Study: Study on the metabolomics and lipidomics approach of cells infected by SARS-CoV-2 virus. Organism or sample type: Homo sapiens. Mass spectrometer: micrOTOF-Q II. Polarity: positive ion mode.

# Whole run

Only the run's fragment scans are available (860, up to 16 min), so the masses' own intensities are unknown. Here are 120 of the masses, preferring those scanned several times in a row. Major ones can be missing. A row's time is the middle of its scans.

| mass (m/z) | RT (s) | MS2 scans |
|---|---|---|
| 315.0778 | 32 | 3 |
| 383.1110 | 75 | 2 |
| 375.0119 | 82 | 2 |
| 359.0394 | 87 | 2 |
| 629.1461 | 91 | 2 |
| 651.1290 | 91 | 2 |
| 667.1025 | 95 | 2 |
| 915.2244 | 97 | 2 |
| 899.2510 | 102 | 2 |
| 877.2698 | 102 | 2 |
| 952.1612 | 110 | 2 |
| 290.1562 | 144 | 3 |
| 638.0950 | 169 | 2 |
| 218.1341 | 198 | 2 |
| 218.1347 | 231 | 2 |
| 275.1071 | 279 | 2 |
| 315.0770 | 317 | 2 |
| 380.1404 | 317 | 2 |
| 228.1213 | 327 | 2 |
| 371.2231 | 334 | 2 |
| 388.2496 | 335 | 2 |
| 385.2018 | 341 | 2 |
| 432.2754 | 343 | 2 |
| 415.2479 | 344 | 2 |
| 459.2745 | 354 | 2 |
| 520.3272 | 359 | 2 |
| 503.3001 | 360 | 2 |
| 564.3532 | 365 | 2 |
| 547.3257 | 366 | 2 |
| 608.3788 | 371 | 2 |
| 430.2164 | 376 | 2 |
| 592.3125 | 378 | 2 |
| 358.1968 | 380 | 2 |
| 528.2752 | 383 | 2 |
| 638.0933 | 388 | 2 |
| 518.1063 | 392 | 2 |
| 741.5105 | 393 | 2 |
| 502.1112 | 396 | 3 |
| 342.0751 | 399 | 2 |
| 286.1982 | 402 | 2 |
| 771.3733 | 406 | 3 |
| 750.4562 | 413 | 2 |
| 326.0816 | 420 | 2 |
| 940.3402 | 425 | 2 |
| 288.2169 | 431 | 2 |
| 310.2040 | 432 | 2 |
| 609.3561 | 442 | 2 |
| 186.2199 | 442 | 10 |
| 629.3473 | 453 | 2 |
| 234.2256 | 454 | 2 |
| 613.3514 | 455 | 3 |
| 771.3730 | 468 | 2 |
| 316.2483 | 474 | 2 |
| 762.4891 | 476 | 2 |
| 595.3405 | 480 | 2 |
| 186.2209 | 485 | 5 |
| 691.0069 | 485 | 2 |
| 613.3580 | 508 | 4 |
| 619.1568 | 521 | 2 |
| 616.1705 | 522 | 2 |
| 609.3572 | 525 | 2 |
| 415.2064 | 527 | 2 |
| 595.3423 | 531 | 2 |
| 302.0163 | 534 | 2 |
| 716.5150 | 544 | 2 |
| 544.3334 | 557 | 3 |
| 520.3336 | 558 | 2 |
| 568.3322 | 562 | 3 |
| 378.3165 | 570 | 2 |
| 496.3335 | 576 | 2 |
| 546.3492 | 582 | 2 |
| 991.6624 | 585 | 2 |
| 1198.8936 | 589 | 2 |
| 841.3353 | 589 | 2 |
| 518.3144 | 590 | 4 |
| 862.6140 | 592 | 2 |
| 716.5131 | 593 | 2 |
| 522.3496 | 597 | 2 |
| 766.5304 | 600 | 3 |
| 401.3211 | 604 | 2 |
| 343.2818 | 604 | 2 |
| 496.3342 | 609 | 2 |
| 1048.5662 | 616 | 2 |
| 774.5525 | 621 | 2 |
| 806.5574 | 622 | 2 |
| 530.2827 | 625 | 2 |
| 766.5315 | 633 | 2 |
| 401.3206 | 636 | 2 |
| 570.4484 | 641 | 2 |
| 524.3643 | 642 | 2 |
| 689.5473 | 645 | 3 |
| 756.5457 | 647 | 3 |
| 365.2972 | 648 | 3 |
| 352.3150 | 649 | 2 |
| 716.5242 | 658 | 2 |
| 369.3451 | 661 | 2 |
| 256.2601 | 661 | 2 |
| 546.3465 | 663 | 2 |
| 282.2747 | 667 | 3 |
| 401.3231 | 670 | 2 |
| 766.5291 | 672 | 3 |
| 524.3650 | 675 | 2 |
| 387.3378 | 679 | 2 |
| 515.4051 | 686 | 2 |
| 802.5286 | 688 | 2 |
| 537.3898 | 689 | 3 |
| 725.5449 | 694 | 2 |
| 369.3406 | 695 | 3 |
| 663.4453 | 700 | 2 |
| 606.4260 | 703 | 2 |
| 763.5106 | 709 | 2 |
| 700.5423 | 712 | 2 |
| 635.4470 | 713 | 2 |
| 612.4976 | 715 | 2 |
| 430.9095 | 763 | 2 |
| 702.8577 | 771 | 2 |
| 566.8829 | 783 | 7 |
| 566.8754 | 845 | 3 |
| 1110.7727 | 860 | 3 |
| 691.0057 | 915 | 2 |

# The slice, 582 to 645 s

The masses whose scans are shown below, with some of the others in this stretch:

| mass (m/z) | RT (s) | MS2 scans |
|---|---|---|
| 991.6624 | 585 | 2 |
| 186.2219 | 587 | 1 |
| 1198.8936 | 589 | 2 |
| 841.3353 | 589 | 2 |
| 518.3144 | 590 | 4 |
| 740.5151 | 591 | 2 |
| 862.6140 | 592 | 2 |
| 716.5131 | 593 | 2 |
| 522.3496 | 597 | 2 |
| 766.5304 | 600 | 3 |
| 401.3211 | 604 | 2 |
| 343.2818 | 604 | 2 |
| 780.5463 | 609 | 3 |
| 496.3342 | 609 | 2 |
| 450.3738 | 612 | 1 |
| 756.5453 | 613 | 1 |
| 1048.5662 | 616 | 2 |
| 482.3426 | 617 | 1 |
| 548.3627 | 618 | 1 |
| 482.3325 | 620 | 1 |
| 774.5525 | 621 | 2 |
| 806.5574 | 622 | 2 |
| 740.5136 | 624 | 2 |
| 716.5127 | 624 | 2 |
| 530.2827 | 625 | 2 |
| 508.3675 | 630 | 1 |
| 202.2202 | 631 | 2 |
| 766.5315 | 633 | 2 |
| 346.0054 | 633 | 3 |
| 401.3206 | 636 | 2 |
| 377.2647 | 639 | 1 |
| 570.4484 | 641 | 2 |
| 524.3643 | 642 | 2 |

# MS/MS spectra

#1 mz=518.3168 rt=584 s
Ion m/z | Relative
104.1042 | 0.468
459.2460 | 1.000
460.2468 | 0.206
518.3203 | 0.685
Tentatively the lipid LPC 16:0 (C24H50NO7P, [M+Na]+). A better scan would help confirm this. Estimated probability 0.56.
Peak formulas, by exact mass: 459.2460: C21H41NaO7P+ (C3H9N lost); 518.3203: C24H50NNaO7P+ (precursor)

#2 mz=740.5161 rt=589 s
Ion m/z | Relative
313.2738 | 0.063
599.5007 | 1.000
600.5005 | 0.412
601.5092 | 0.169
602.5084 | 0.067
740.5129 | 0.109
Lipid: PE 36:4 (C41H74NO8P, [M+H]+).
Peak formulas, by exact mass: 599.5007: C39H67O4+ (C2H8NO4P lost); 602.5084: C38H68NO4+ (C3H7O4P lost)

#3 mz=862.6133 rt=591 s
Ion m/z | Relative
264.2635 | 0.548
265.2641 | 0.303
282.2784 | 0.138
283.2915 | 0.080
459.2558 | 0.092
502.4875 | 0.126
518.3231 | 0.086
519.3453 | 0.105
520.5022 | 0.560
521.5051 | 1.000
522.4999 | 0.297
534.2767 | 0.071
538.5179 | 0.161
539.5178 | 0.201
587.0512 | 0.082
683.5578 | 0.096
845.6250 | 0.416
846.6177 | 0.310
Ion formula probably C46H88NO13+.

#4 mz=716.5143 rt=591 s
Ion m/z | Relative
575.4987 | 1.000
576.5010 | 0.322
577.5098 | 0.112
[M+H]+ of PE 34:2, C39H74NO8P (rule-based lipid annotation). Only the total of carbons and double bonds is known.
Peak formulas, by exact mass: 575.4987: C37H67O4+ (C2H8NO4P lost)

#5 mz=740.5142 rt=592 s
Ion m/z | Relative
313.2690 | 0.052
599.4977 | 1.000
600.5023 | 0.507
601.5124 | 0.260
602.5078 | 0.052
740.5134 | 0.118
phosphatidylethanolamine; PE 36:4; C41H74NO8P; [M+H]+.
Peak formulas, by exact mass: 599.4977: C39H67O4+ (C2H8NO4P lost); 601.5124: C39H69O4+ (C2H6NO4P lost); 740.5134: C41H75NO8P+ (precursor)

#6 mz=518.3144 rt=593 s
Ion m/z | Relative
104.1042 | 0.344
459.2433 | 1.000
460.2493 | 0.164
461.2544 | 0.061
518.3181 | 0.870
Tentatively the lipid LPC 16:0 (C24H50NO7P, [M+Na]+). A better scan would help confirm this. Estimated probability 0.53.
Peak formulas, by exact mass: 459.2433: C21H41NaO7P+ (C3H9N lost); 518.3181: C24H50NNaO7P+ (precursor)

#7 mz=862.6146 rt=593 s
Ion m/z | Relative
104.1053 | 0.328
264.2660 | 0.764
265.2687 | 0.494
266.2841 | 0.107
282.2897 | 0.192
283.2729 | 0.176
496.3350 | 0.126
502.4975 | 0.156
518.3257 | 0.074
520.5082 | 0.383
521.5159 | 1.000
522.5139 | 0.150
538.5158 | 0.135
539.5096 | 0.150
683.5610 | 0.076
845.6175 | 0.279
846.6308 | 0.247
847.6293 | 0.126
Likely formula C46H87NO13 ([M+H]+, ion C46H88NO13+). Estimated probability 0.96.
Peak formulas, by exact mass: 104.1053: C5H14NO+; 264.2660: C18H34N+; 266.2841: C18H36N+; 496.3350: C28H48O7+•; 502.4975: C34H64NO+; 520.5082: C34H66NO2+; 538.5158: C34H68NO3+; 683.5610: C44H75O5+; 845.6175: C46H87NO12+•

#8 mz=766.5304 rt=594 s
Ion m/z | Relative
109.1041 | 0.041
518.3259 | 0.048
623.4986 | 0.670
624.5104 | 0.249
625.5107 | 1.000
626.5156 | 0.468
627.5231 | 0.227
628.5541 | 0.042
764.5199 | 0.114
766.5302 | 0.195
PE 38:5, C43H76NO8P, [M+H]+; phosphatidylethanolamine by its class-specific fragments.
Peak formulas, by exact mass: 624.5104: C37H71NO4P+ (C6H6O4 lost); 766.5302: C43H77NO8P+ (precursor)

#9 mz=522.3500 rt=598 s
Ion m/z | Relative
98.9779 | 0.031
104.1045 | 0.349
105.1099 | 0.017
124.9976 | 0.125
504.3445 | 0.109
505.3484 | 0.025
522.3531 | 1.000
Ion formula C26H53NO7P+; adduct and structure open.

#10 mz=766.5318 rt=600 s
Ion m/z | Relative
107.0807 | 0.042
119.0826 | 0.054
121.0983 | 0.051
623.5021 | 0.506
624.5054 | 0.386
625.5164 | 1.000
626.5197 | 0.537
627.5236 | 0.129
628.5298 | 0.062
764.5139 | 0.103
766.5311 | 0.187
Fragments are those of a phosphatidylethanolamine. Mass fits PE 38:5, C43H76NO8P, as [M+H]+.
Peak formulas, by exact mass: 623.5021: C41H67O4+; 624.5054: C37H71NO4P+ (C6H6O4 lost); 625.5164: C41H69O4+ (C2H8NO4P lost); 626.5197: C37H73NO4P+ (C6H4O4 lost); 766.5311: C43H77NO8P+ (precursor)

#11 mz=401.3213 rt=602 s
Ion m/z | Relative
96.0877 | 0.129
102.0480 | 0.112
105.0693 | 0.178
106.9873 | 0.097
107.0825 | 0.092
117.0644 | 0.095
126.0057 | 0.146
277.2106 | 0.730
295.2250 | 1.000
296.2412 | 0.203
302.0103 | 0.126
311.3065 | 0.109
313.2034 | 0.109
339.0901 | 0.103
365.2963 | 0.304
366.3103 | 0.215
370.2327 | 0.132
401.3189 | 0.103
Fragments with one fitting formula: 117.0644 C4H9N2O2+, 105.0693 C8H9+.

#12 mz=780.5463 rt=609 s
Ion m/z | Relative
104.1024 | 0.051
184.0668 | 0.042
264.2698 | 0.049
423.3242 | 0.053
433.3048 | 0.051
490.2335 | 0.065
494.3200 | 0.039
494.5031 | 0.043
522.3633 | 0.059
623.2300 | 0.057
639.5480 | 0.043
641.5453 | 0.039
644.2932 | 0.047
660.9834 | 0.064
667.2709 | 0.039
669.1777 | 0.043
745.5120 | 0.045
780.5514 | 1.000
Ion formula probably C44H79NO8P+.

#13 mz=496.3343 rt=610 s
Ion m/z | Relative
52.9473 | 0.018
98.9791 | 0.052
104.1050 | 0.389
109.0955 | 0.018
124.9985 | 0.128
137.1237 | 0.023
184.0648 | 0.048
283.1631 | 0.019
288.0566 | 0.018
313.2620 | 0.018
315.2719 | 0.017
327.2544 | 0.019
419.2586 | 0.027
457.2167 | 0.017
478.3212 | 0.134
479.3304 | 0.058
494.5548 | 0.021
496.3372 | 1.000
Ion formula C24H51NO7P+; adduct and structure open.

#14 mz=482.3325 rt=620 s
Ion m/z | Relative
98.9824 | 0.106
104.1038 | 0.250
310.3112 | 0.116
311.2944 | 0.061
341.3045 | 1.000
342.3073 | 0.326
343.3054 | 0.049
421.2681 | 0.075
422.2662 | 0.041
Formula candidates: C29H44N3O3+ 0.18.

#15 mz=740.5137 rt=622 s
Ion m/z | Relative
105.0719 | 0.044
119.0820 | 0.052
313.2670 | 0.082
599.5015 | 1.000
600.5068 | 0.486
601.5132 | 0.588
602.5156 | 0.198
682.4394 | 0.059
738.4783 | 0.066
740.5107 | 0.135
Level 3: PE 36:4 | C41H74NO8P | [M+H]+.
Peak formulas, by exact mass: 599.5015: C39H67O4+ (C2H8NO4P lost); 601.5132: C39H69O4+ (C2H6NO4P lost); 682.4394: C37H65NO8P+ (C4H10 lost); 740.5107: C41H75NO8P+ (precursor)

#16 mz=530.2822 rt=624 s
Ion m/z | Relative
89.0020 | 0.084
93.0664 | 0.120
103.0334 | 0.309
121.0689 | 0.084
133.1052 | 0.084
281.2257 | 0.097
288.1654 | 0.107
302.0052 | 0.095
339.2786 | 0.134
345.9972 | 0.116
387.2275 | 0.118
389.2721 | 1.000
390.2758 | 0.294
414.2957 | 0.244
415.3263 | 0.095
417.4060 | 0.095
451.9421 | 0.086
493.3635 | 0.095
Ion formula probably C26H45NO8P+.

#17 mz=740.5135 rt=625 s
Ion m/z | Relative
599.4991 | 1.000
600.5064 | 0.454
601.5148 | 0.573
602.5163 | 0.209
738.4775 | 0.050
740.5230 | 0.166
Fragments are those of a phosphatidylethanolamine. Mass fits PE 36:4, C41H74NO8P, as [M+H]+.
Peak formulas, by exact mass: 599.4991: C39H67O4+ (C2H8NO4P lost); 600.5064: C35H71NO4P+ (C6H4O4 lost); 601.5148: C39H69O4+ (C2H6NO4P lost); 740.5230: C41H75NO8P+ (precursor)

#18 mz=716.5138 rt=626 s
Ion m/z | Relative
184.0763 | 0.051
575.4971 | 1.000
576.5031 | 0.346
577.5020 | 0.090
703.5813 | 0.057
Ion formula C39H75NO8P+; adduct and structure open. Estimated probability 0.97.
Peak formulas, by exact mass: 575.4971: C37H67O4+ (C2H8NO4P lost)

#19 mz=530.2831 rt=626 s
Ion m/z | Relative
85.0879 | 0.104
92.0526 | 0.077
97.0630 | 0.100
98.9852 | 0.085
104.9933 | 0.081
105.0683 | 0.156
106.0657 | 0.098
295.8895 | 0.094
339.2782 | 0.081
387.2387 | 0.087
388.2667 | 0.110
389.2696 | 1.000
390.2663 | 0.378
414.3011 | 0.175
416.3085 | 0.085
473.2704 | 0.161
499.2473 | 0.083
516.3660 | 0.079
Ion formula probably C26H45NO8P+. A better scan would help confirm this.

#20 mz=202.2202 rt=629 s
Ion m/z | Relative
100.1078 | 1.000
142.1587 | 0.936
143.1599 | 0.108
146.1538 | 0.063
Unassigned.

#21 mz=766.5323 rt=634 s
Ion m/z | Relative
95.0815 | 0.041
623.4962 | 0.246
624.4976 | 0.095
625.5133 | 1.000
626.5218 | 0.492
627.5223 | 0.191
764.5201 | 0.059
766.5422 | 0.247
Fragments are those of a phosphatidylethanolamine. Mass fits PE 38:5, C43H76NO8P, as [M+H]+.
Peak formulas, by exact mass: 626.5218: C37H73NO4P+ (C6H4O4 lost); 766.5422: C43H77NO8P+ (precursor)

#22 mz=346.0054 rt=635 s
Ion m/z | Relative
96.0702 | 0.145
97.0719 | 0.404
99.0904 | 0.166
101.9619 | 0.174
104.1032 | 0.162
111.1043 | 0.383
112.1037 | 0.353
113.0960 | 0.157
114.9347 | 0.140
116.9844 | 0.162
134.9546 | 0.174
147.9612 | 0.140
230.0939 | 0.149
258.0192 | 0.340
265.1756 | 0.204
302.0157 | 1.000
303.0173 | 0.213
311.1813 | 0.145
Neutral losses: CO2 to 302.0157. Fragments with one fitting formula: 113.0960 C7H13O+, 99.0904 C5H11N2+.

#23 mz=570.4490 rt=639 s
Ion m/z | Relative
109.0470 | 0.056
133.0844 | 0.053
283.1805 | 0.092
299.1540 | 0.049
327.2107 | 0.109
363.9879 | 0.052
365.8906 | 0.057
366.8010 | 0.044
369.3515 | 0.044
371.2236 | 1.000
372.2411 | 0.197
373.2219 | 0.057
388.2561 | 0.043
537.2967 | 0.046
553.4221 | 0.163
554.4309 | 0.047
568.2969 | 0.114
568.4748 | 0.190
Ion formula probably C36H60NO4+. A better scan would help confirm this.

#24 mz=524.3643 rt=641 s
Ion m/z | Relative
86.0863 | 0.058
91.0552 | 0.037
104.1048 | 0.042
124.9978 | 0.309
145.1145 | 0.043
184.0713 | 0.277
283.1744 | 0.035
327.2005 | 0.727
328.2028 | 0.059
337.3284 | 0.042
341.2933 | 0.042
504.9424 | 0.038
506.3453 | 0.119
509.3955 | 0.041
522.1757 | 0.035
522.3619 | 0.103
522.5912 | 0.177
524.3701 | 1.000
Ion formula probably C26H55NO7P+. A better scan would help confirm this. Some main peaks are unassigned, so the spectrum may be mixed.

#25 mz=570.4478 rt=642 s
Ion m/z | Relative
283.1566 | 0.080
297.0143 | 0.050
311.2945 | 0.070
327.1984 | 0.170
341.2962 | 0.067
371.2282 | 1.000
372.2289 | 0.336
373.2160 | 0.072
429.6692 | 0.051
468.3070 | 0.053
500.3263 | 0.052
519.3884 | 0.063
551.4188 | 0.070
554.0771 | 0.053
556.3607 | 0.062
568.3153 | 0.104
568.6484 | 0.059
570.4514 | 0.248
Ion formula probably C36H60NO4+. A better scan would help confirm this. Some main peaks are unassigned, so the spectrum may be mixed.

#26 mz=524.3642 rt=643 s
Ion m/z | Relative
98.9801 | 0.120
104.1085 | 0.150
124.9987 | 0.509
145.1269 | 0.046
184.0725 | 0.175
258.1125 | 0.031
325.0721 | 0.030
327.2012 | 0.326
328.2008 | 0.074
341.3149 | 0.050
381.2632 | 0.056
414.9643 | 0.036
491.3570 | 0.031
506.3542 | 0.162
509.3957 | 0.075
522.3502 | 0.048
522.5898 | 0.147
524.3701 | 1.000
Ion formula probably C26H55NO7P+. Estimated probability 0.87.
Peak formulas, by exact mass: 124.9987: C2H6O4P+; 184.0725: C5H15NO4P+; 506.3542: C26H53NO6P+ (H2O lost); 524.3701: C26H55NO7P+ (precursor)

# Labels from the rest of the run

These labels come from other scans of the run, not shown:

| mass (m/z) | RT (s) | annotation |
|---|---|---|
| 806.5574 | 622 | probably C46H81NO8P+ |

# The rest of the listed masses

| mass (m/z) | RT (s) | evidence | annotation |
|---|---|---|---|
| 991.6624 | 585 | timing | probably [2M+H]+ of the molecule that gives 518.3144 (tentatively LPC 16:0) |
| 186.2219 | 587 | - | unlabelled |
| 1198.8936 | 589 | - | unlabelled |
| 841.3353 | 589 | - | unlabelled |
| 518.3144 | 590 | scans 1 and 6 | tentatively LPC 16:0, C24H50NO7P [M+Na]+ |
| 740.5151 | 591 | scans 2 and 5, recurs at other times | PE 36:4, C41H74NO8P [M+H]+ (perhaps background, or a peak's tail) |
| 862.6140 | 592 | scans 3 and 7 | probably C46H87NO13 [M+H]+ |
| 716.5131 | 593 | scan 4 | PE 34:2, C39H74NO8P [M+H]+ |
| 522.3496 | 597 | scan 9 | probably C26H53NO7P+ |
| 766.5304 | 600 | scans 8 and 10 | PE 38:5, C43H76NO8P [M+H]+ |
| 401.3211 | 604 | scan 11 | unlabelled |
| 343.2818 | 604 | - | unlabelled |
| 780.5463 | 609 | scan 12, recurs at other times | tentatively C44H79NO8P+ (perhaps background, or a peak's tail) |
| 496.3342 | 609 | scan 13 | probably C24H51NO7P+ |
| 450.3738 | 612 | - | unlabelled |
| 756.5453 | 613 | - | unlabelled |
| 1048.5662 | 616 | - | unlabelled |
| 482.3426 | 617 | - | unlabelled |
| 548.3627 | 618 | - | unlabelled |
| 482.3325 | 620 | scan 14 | unlabelled |
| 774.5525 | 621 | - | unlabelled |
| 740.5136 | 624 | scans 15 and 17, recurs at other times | PE 36:4, C41H74NO8P [M+H]+ (perhaps background, or a peak's tail) |
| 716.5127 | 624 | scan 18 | C39H75NO8P+ |
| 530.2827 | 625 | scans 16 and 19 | tentatively C26H45NO8P+ |
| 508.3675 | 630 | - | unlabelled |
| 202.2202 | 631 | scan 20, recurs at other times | unlabelled (perhaps background, or a peak's tail) |
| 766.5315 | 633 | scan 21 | PE 38:5, C43H76NO8P [M+H]+ |
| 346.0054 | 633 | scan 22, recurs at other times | unlabelled (perhaps background, or a peak's tail) |
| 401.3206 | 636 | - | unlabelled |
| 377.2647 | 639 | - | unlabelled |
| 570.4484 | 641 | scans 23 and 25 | tentatively C36H60NO4+ |
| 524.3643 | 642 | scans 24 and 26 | tentatively C26H55NO7P+ (the spectrum may be mixed) |

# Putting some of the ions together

- At 590 s, 2 masses probably come from one molecule, tentatively LPC 16:0 (C24H50NO7P): 518.3144 [M+Na]+ and 991.6624 [2M+H]+.